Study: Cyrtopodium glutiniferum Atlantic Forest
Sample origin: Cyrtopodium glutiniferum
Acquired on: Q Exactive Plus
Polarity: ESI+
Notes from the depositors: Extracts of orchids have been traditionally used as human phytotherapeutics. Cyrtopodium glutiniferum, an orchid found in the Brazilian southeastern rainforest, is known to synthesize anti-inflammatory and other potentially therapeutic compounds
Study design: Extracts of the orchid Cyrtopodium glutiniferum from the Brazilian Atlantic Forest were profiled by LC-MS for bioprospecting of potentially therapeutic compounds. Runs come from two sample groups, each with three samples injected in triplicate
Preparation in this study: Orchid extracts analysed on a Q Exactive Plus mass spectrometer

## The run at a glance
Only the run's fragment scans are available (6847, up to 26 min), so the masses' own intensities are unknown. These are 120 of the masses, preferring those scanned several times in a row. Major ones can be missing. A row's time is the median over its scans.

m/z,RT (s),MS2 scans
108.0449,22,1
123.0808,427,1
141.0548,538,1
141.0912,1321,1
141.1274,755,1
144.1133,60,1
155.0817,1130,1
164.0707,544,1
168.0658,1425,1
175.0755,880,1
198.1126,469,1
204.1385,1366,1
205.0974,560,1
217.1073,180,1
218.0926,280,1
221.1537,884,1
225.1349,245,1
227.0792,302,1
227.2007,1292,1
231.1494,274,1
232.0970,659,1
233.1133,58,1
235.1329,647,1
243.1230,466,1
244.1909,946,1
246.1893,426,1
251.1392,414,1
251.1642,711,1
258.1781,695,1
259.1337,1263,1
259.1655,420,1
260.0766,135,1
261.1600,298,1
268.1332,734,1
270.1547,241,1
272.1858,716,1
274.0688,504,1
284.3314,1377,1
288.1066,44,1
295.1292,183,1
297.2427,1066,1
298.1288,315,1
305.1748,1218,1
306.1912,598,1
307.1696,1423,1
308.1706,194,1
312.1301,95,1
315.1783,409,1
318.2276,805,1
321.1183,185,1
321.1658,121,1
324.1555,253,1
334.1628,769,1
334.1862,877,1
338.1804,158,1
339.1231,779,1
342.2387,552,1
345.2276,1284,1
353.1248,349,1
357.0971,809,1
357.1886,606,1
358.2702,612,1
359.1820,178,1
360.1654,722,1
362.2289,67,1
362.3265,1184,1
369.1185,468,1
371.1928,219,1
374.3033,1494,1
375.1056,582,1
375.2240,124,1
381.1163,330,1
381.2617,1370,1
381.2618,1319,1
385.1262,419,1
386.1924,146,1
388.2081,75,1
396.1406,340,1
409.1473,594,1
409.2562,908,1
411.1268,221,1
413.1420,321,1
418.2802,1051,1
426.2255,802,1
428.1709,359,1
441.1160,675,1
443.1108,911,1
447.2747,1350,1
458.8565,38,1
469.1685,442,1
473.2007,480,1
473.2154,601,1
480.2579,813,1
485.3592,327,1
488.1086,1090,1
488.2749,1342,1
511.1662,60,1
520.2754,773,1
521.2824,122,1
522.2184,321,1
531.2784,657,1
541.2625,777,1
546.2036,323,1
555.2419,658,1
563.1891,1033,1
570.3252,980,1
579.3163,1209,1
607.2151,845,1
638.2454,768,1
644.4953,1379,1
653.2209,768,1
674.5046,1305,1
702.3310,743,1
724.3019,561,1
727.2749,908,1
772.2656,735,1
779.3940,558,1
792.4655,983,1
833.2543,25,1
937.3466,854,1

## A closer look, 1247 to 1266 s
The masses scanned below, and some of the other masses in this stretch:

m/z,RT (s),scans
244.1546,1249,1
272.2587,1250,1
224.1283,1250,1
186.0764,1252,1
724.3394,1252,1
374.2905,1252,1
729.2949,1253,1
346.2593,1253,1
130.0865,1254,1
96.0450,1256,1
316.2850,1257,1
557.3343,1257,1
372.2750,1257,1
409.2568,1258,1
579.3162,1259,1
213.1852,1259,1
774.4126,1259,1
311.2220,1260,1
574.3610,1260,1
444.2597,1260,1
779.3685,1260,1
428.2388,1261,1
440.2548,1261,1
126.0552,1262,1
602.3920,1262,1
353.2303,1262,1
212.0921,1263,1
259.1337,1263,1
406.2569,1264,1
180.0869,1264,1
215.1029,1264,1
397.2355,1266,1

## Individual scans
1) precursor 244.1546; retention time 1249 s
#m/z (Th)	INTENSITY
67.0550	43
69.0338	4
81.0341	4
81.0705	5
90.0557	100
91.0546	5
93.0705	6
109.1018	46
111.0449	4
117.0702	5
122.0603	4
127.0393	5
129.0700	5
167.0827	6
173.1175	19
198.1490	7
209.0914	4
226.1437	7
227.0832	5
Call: Ion formula C12H22NO4+; adduct and structure open. (p = 1.00). Likely class: Carboxylic acids and derivatives.
Fragment ions:
- 198.1490 C11H20NO2+ (CH2O2 lost)
- 173.1175 C9H17O3+ (C3H5NO lost)
- 129.0700 C10H9+
- 127.0393 C6H7O3+
- 122.0603 C7H8NO+
- 117.0702 C9H9+
- 111.0449 C6H7O2+
- 109.1018 C8H13+
- 93.0705 C7H9+
- 91.0546 C7H7+
- 90.0557 C3H8NO2+
- 81.0705 C6H9+
- 81.0341 C5H5O+
- 69.0338 C4H5O+
- 67.0550 C5H7+

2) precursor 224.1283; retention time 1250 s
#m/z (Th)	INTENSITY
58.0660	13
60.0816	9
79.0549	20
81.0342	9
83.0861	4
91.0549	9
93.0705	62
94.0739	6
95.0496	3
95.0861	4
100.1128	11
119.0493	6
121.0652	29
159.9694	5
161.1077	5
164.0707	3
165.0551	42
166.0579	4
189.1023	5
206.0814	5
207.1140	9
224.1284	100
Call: Ion formula C12H18NO3+; adduct and structure open. (p = 1.00).
Chance of each structure for C12H18NO3 [M]+:
- tyrosine betaine, C[N+](C)(C)C(Cc1ccc(O)cc1)C(=O)O 10%
- C[N+](C)(C)CC(OC(=O)O)c1ccccc1 (in silico) 5%
- something else 85%
Fragment ions:
- 224.1284 C12H18NO3+ (precursor)
- 165.0551 C9H9O3+ (C3H9N lost)
- 164.0707 C9H10NO2+ (C3H8O lost)
- 121.0652 C8H9O+
- 119.0493 C8H7O+
- 100.1128 C6H14N+
- 95.0861 C7H11+
- 95.0496 C6H7O+
- 93.0705 C7H9+
- 91.0549 C7H7+
- 83.0861 C6H11+
- 81.0342 C5H5O+
- 79.0549 C6H7+
- 60.0816 C3H10N+
- 58.0660 C3H8N+

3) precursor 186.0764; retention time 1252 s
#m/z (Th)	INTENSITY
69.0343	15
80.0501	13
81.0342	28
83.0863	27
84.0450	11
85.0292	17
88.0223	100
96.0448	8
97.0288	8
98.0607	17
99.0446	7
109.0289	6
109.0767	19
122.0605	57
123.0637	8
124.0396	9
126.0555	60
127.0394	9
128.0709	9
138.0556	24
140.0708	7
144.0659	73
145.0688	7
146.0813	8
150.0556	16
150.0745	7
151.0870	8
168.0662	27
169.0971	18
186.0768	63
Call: Ion formula C8H12NO4+; adduct and structure open. (p = 1.00).
Chance of each structure:
- N-Acetyl-D-Mannosamine, CC(=O)NC(C=O)C(O)C(O)C(O)CO as [M+H-2H2O]+ 21%
- 2-Acetamidoglucal, CC(=O)NC1=COC(CO)C(O)C1O as [M+H-H2O]+ 6%
- CC(=O)NC1C2OCC(O2)C(O)C1O as [M+H-H2O]+ 4%
- something else 69%
Fragment ions:
- 186.0768 C8H12NO4+ (precursor)
- 168.0662 C8H10NO3+ (H2O lost)
- 150.0556 C8H8NO2+ (2 H2O lost)
- 144.0659 C6H10NO3+ (C2H2O lost)
- 140.0708 C7H10NO2+ (CH2O2 lost)
- 138.0556 C7H8NO2+ (CH4O2 lost)
- 128.0709 C6H10NO2+ (C2H2O2 lost)
- 127.0394 C6H7O3+ (C2H5NO lost)
- 126.0555 C6H8NO2+ (C2H4O2 lost)
- 124.0396 C6H6NO2+ (C2H6O2 lost)
- 122.0605 C7H8NO+ (CH2O2 + H2O lost)
- 109.0289 C6H5O2+ (C2H7NO2 lost)
- 99.0446 C5H7O2+ (C3H5NO2 lost)
- 98.0607 C5H8NO+ (C3H4O3 lost)
- 97.0288 C5H5O2+ (C3H7NO2 lost)
- 96.0448 C5H6NO+ (C3H6O3 lost)
- 85.0292 C4H5O2+
- 84.0450 C4H6NO+
- 83.0863 C6H11+
- 81.0342 C5H5O+
- 80.0501 C5H6N+
- 69.0343 C4H5O+

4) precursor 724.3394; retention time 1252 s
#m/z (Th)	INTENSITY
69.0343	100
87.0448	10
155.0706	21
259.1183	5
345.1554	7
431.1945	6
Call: Ion C32H54NO17+, likely [M+NH4]+ of C32H50O17; structure open. (p = 0.94). Likely class: Carboxylic acids and derivatives.
Chance of each structure for C32H50O17 [M+NH4]+:
- CC(O)CC(=O)OC(C)CC(=O)OC(C)CC(=O)OC(C)CC(=O)OC(C)CC(=O)OC(C)CC(=O)OC(C)CC(=O)OC(C)CC(=O)O (in silico) 23%
- something else 77%
Fragment ions:
- 345.1554 C16H25O8+
- 259.1183 C12H19O6+
- 155.0706 C8H11O3+
- 87.0448 C4H7O2+
- 69.0343 C4H5O+

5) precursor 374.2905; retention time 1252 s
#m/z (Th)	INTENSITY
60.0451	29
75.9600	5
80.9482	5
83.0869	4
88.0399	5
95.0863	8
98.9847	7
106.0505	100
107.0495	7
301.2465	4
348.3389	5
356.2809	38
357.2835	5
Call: Ion C20H40NO5+, likely [M+H]+ of C20H39NO5; structure open. (p = 0.98). Likely class: Carboxylic acids and derivatives.
Chance of each structure for C20H39NO5 [M+H]+:
- CCCCCCCCCCCCCCC(O)CC(=O)NC(CO)C(=O)O (in silico) 9%
- something else 91%
Fragment ions:
- 356.2809 C20H38NO4+ (H2O lost)
- 107.0495 C7H7O+
- 106.0505 C3H8NO3+
- 95.0863 C7H11+
- 88.0399 C3H6NO2+
- 83.0869 C6H11+
- 60.0451 C2H6NO+

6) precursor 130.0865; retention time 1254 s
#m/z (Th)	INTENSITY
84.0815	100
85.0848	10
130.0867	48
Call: Ion C6H12NO2+, likely [M+H]+ of C6H11NO2; structure open. (p = 0.91).
Fragment ions:
- 130.0867 C6H12NO2+ (precursor)
- 84.0815 C5H10N+ (CH2O2 lost)

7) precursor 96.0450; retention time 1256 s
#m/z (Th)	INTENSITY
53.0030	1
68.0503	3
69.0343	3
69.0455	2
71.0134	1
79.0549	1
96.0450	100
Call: Neutral losses: HCN to 69.0343, CO to 68.0503. Formula: undetermined. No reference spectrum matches.

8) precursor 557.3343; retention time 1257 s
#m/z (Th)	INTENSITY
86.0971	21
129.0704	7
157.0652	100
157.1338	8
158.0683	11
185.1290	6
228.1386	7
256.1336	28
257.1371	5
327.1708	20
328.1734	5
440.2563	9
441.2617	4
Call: Ion C30H45N4O6+, likely [M+H]+ of C30H44N4O6; structure open. (p = 0.95). Likely class: Carboxylic acids and derivatives.
Fragment ions:
- 440.2563 C25H34N3O4+
- 327.1708 C19H23N2O3+
- 256.1336 C16H18NO2+
- 228.1386 C15H18NO+
- 185.1290 C9H17N2O2+
- 157.1338 C8H17N2O+
- 157.0652 C11H9O+
- 129.0704 C10H9+
- 86.0971 C5H12N+

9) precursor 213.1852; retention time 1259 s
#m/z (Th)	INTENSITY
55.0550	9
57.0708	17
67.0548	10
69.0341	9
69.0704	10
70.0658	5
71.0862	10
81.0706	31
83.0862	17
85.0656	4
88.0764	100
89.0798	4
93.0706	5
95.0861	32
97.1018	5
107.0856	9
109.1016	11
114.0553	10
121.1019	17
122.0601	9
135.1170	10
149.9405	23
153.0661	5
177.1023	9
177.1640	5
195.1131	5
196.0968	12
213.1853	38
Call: Ion C13H25O2+, likely [M+H]+ of C13H24O2; structure open.

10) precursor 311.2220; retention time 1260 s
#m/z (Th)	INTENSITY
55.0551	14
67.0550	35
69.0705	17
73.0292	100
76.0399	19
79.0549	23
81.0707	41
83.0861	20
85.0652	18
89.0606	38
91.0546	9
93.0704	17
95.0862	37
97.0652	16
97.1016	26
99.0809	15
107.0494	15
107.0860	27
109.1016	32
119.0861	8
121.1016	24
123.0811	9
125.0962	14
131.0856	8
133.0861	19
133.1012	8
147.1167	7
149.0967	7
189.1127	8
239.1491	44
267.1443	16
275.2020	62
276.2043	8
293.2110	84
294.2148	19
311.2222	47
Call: Ion formula C18H31O4+; adduct and structure open. (p = 1.00).
Fragment ions:
- 311.2222 C18H31O4+ (precursor)
- 275.2020 C18H27O2+ (2 H2O lost)
- 189.1127 C9H17O4+
- 149.0967 C10H13O+
- 147.1167 C11H15+
- 133.1012 C10H13+
- 131.0856 C10H11+
- 125.0962 C8H13O+
- 123.0811 C8H11O+
- 121.1016 C9H13+
- 119.0861 C9H11+
- 109.1016 C8H13+
- 107.0860 C8H11+
- 107.0494 C7H7O+
- 99.0809 C6H11O+
- 97.1016 C7H13+
- 97.0652 C6H9O+
- 95.0862 C7H11+
- 93.0704 C7H9+
- 91.0546 C7H7+
- 85.0652 C5H9O+
- 83.0861 C6H11+
- 81.0707 C6H9+
- 79.0549 C6H7+
- 73.0292 C3H5O2+
- 69.0705 C5H9+
- 67.0550 C5H7+
- 55.0551 C4H7+

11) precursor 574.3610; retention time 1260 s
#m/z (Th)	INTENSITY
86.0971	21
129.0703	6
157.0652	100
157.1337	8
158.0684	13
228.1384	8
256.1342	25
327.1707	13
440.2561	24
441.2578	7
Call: Comes out with scan 8, and the two masses fit one molecule, C30H44N4O6, as [M+H]+ there and [M+NH4]+ here. [M+NH4]+ of C30H44N4O6; a weak lead is Turnagainolide B, CCC(C)C1NC(=O)C(C)NC(=O)C(C(C)C)NC(=O)CC(C=Cc2ccccc2)OC(=O)C(C(C)C)NC1=O or something close to it. (p = 0.52).
Fragment ions:
- 440.2561 C25H34N3O4+
- 327.1707 C17H21N5O2+•
- 256.1342 C16H18NO2+
- 228.1384 C15H18NO+
- 157.1337 C8H17N2O+
- 157.0652 C11H9O+
- 129.0703 C10H9+
- 86.0971 C5H12N+

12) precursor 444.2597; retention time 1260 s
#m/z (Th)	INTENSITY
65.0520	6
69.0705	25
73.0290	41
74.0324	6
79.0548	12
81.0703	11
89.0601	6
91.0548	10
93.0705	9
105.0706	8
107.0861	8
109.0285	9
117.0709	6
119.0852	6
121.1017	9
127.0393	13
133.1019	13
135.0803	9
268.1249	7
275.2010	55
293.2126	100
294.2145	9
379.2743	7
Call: Formula candidates: C22H38NO8+ 0.84. Top candidate: [M+NH4]+ of C22H34O8. If C22H38NO8+: assigned product ions: 293.2126 C18H29O3+, 275.2010 C18H27O2+, 135.0803 C9H11O+, 133.1019 C10H13+, 127.0393 C6H7O3+, 121.1017 C9H13+, 119.0852 C9H11+, 117.0709 C9H9+, 109.0285 C6H5O2+, 107.0861 C8H11+, 105.0706 C8H9+, 93.0705 C7H9+, 91.0548 C7H7+, 89.0601 C4H9O2+, 81.0703 C6H9+, 79.0548 C6H7+, 73.0290 C3H5O2+, 69.0705 C5H9+. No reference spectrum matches.

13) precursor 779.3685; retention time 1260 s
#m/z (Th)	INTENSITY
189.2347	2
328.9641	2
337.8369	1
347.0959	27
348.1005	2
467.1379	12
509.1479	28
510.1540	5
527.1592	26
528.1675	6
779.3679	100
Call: Ion C34H60NaO18+, likely [M+Na]+ of C34H60O18; structure open. Another ion of the same compound would help confirm this. (p = 0.82).
Fragment ions:
- 779.3679 C34H60NaO18+ (precursor)
- 527.1592 C18H32NaO16+
- 467.1379 C16H28NaO14+
- 347.0959 C12H20NaO10+

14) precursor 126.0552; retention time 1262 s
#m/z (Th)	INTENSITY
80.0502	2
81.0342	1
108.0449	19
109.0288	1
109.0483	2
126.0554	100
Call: Ion C6H8NO2+, likely [M+H]+ of C6H7NO2; structure open. (p = 0.99).
Chance of each structure for C6H7NO2 [M+H]+:
- 4-iminocyclohexa-1,5-diene-1,3-diol, N=C1C=CC(O)=CC1O 12%
- 4-Aminocatechol, Nc1ccc(O)c(O)c1 11%
- 2-aminobenzene-1,3-diol, Nc1c(O)cccc1O 7%
- 3-aminobenzene-1,2-diol, Nc1cccc(O)c1O 5%
- aminohydroquinone, Nc1cc(O)ccc1O 4%
- something else 61%
Fragment ions:
- 126.0554 C6H8NO2+ (precursor)
- 109.0288 C6H5O2+ (NH3 lost)
- 108.0449 C6H6NO+ (H2O lost)
- 81.0342 C5H5O+ (CH3NO lost)
- 80.0502 C5H6N+ (CH2O2 lost)

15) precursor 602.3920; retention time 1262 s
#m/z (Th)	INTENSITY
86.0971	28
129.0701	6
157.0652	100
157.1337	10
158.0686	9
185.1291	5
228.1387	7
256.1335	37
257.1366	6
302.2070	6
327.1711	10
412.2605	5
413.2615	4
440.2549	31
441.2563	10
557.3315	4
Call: By mass alone: 157.0652 C11H9O+, 129.0701 C10H9+, 86.0971 C5H12N+. Possible markers: 86.0971 (leucine or isoleucine immonium). Formula: undetermined. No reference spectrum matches.

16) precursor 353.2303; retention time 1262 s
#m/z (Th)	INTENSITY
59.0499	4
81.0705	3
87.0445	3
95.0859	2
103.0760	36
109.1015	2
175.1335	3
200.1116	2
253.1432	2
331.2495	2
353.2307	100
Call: By mass alone: 109.1015 C8H13+, 103.0760 C5H11O2+, 95.0859 C7H11+, 87.0445 C4H7O2+, 81.0705 C6H9+, 59.0499 C3H7O+. Formula candidates: C18H34NaO5+ 0.15. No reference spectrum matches.

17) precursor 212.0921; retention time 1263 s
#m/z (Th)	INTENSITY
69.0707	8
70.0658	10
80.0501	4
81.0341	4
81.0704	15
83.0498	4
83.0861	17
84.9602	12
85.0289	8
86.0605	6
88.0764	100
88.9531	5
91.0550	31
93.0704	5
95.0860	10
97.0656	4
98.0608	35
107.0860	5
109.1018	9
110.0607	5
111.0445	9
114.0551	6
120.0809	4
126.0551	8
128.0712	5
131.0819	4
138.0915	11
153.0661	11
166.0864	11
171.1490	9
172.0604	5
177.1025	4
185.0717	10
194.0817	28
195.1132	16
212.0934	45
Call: Ion formula C10H14NO4+; adduct and structure open. (p = 0.99).
Fragment ions:
- 212.0934 C10H14NO4+ (precursor)
- 194.0817 C10H12NO3+ (H2O lost)
- 172.0604 C7H10NO4+ (C3H4 lost)
- 166.0864 C9H12NO2+ (CH2O2 lost)
- 138.0915 C8H12NO+ (C2H2O3 lost)
- 128.0712 C6H10NO2+ (C4H4O2 lost)
- 126.0551 C6H8NO2+ (C4H6O2 lost)
- 120.0809 C8H10N+ (C2H4O4 lost)
- 114.0551 C5H8NO2+ (C5H6O2 lost)
- 111.0445 C6H7O2+
- 110.0607 C6H8NO+
- 109.1018 C8H13+
- 107.0860 C8H11+
- 98.0608 C5H8NO+
- 97.0656 C6H9O+
- 95.0860 C7H11+
- 93.0704 C7H9+
- 91.0550 C7H7+
- 88.0764 C4H10NO+
- 86.0605 C4H8NO+
- 85.0289 C4H5O2+
- 83.0861 C6H11+
- 83.0498 C5H7O+
- 81.0704 C6H9+
- 81.0341 C5H5O+
- 80.0501 C5H6N+
- 70.0658 C4H8N+
- 69.0707 C5H9+

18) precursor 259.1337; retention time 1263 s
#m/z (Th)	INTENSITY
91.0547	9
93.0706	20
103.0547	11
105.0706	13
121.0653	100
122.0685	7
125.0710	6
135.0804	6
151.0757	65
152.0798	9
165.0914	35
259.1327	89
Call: Ion C16H19O3+, likely [M+H]+ of C16H18O3; structure open. (p = 0.99). Likely class: Stilbenes.
Fragment ions:
- 259.1327 C16H19O3+ (precursor)
- 165.0914 C10H13O2+ (C6H6O lost)
- 151.0757 C9H11O2+
- 135.0804 C9H11O+
- 121.0653 C8H9O+
- 105.0706 C8H9+
- 103.0547 C8H7+
- 93.0706 C7H9+
- 91.0547 C7H7+

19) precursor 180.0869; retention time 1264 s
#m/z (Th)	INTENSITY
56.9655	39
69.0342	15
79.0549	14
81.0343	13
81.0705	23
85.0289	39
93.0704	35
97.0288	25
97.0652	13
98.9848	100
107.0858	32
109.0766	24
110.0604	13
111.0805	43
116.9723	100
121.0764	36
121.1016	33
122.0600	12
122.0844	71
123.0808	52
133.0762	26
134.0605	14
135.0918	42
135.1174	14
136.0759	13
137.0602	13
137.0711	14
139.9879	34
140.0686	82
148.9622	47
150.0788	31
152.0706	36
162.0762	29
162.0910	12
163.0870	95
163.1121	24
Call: Ion C6H14NO5+, likely [M+H]+ of C6H13NO5; structure open. Much of the strong signal is not assigned to this ion.

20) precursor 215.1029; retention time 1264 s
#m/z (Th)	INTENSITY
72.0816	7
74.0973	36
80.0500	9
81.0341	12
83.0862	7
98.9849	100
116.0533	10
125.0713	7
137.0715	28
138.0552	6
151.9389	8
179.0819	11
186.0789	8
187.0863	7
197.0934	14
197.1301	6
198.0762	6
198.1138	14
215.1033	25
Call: Ion C9H15N2O4+, likely [M+H]+ of C9H14N2O4; structure open.

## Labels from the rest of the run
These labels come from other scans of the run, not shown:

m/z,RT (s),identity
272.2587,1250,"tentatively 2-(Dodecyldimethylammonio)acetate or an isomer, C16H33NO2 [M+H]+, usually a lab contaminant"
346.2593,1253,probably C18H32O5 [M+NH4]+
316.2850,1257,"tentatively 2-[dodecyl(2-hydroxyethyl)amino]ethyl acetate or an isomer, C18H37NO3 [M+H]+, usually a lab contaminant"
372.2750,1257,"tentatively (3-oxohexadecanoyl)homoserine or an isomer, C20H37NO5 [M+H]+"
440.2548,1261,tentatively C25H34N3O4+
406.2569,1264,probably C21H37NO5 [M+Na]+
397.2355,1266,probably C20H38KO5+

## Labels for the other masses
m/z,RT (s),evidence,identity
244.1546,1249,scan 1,C12H22NO4+
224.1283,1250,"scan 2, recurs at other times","C12H18NO3+ (perhaps background, or a peak's tail)"
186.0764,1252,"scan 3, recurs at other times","C8H12NO4+ (perhaps background, or a peak's tail)"
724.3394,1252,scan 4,probably C32H50O17 [M+NH4]+
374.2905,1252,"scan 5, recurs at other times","probably C20H39NO5 [M+H]+ (perhaps background, or a peak's tail)"
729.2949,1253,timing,probably [M+Na]+ of the molecule that gives 724.3394 (C32H50O17)
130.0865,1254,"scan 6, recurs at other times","probably C6H11NO2 [M+H]+ (perhaps background, or a peak's tail)"
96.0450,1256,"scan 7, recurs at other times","unlabelled (perhaps background, or a peak's tail)"
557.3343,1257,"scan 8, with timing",probably [M+H]+ of the molecule that gives 574.3610 (tentatively Turnagainolide B or an isomer)
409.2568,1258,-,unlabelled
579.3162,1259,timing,probably [M+Na]+ of the molecule that gives 574.3610 (tentatively Turnagainolide B or an isomer)
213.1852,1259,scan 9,probably C13H24O2 [M+H]+
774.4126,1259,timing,probably [M+NH4]+ of the molecule that gives 779.3685 (C34H60O18)
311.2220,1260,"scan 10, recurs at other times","C18H31O4+ (perhaps background, or a peak's tail)"
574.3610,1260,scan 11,"tentatively Turnagainolide B or an isomer, C30H44N4O6 [M+NH4]+"
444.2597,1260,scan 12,unlabelled
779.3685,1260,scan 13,probably C34H60O18 [M+Na]+
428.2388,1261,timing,probably [M+2Na-H]+ of the molecule that gives 406.2569 (C21H37NO5)
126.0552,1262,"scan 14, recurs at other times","probably C6H7NO2 [M+H]+ (perhaps background, or a peak's tail)"
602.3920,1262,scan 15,unlabelled
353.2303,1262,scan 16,unlabelled
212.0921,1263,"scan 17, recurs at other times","C10H14NO4+ (perhaps background, or a peak's tail)"
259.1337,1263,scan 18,probably C16H18O3 [M+H]+
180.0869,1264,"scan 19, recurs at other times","probably C6H13NO5 [M+H]+ (the spectrum may be mixed) (perhaps background, or a peak's tail)"
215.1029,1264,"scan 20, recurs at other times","probably C9H14N2O4 [M+H]+ (perhaps background, or a peak's tail)"

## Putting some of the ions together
- At 1252 s, 2 masses probably come from one molecule, C32H50O17: 724.3394 [M+NH4]+ and 729.2949 [M+Na]+.
- At 1260 s, 3 masses probably come from one molecule, tentatively Turnagainolide B or an isomer (C30H44N4O6): 574.3610 [M+NH4]+, 557.3343 [M+H]+ and 579.3162 [M+Na]+.
- At 1260 s, 2 masses probably come from one molecule, C34H60O18: 779.3685 [M+Na]+ and 774.4126 [M+NH4]+.
- At 1264 s, 2 masses probably come from one molecule, C21H37NO5: 406.2569 [M+Na]+ and 428.2388 [M+2Na-H]+.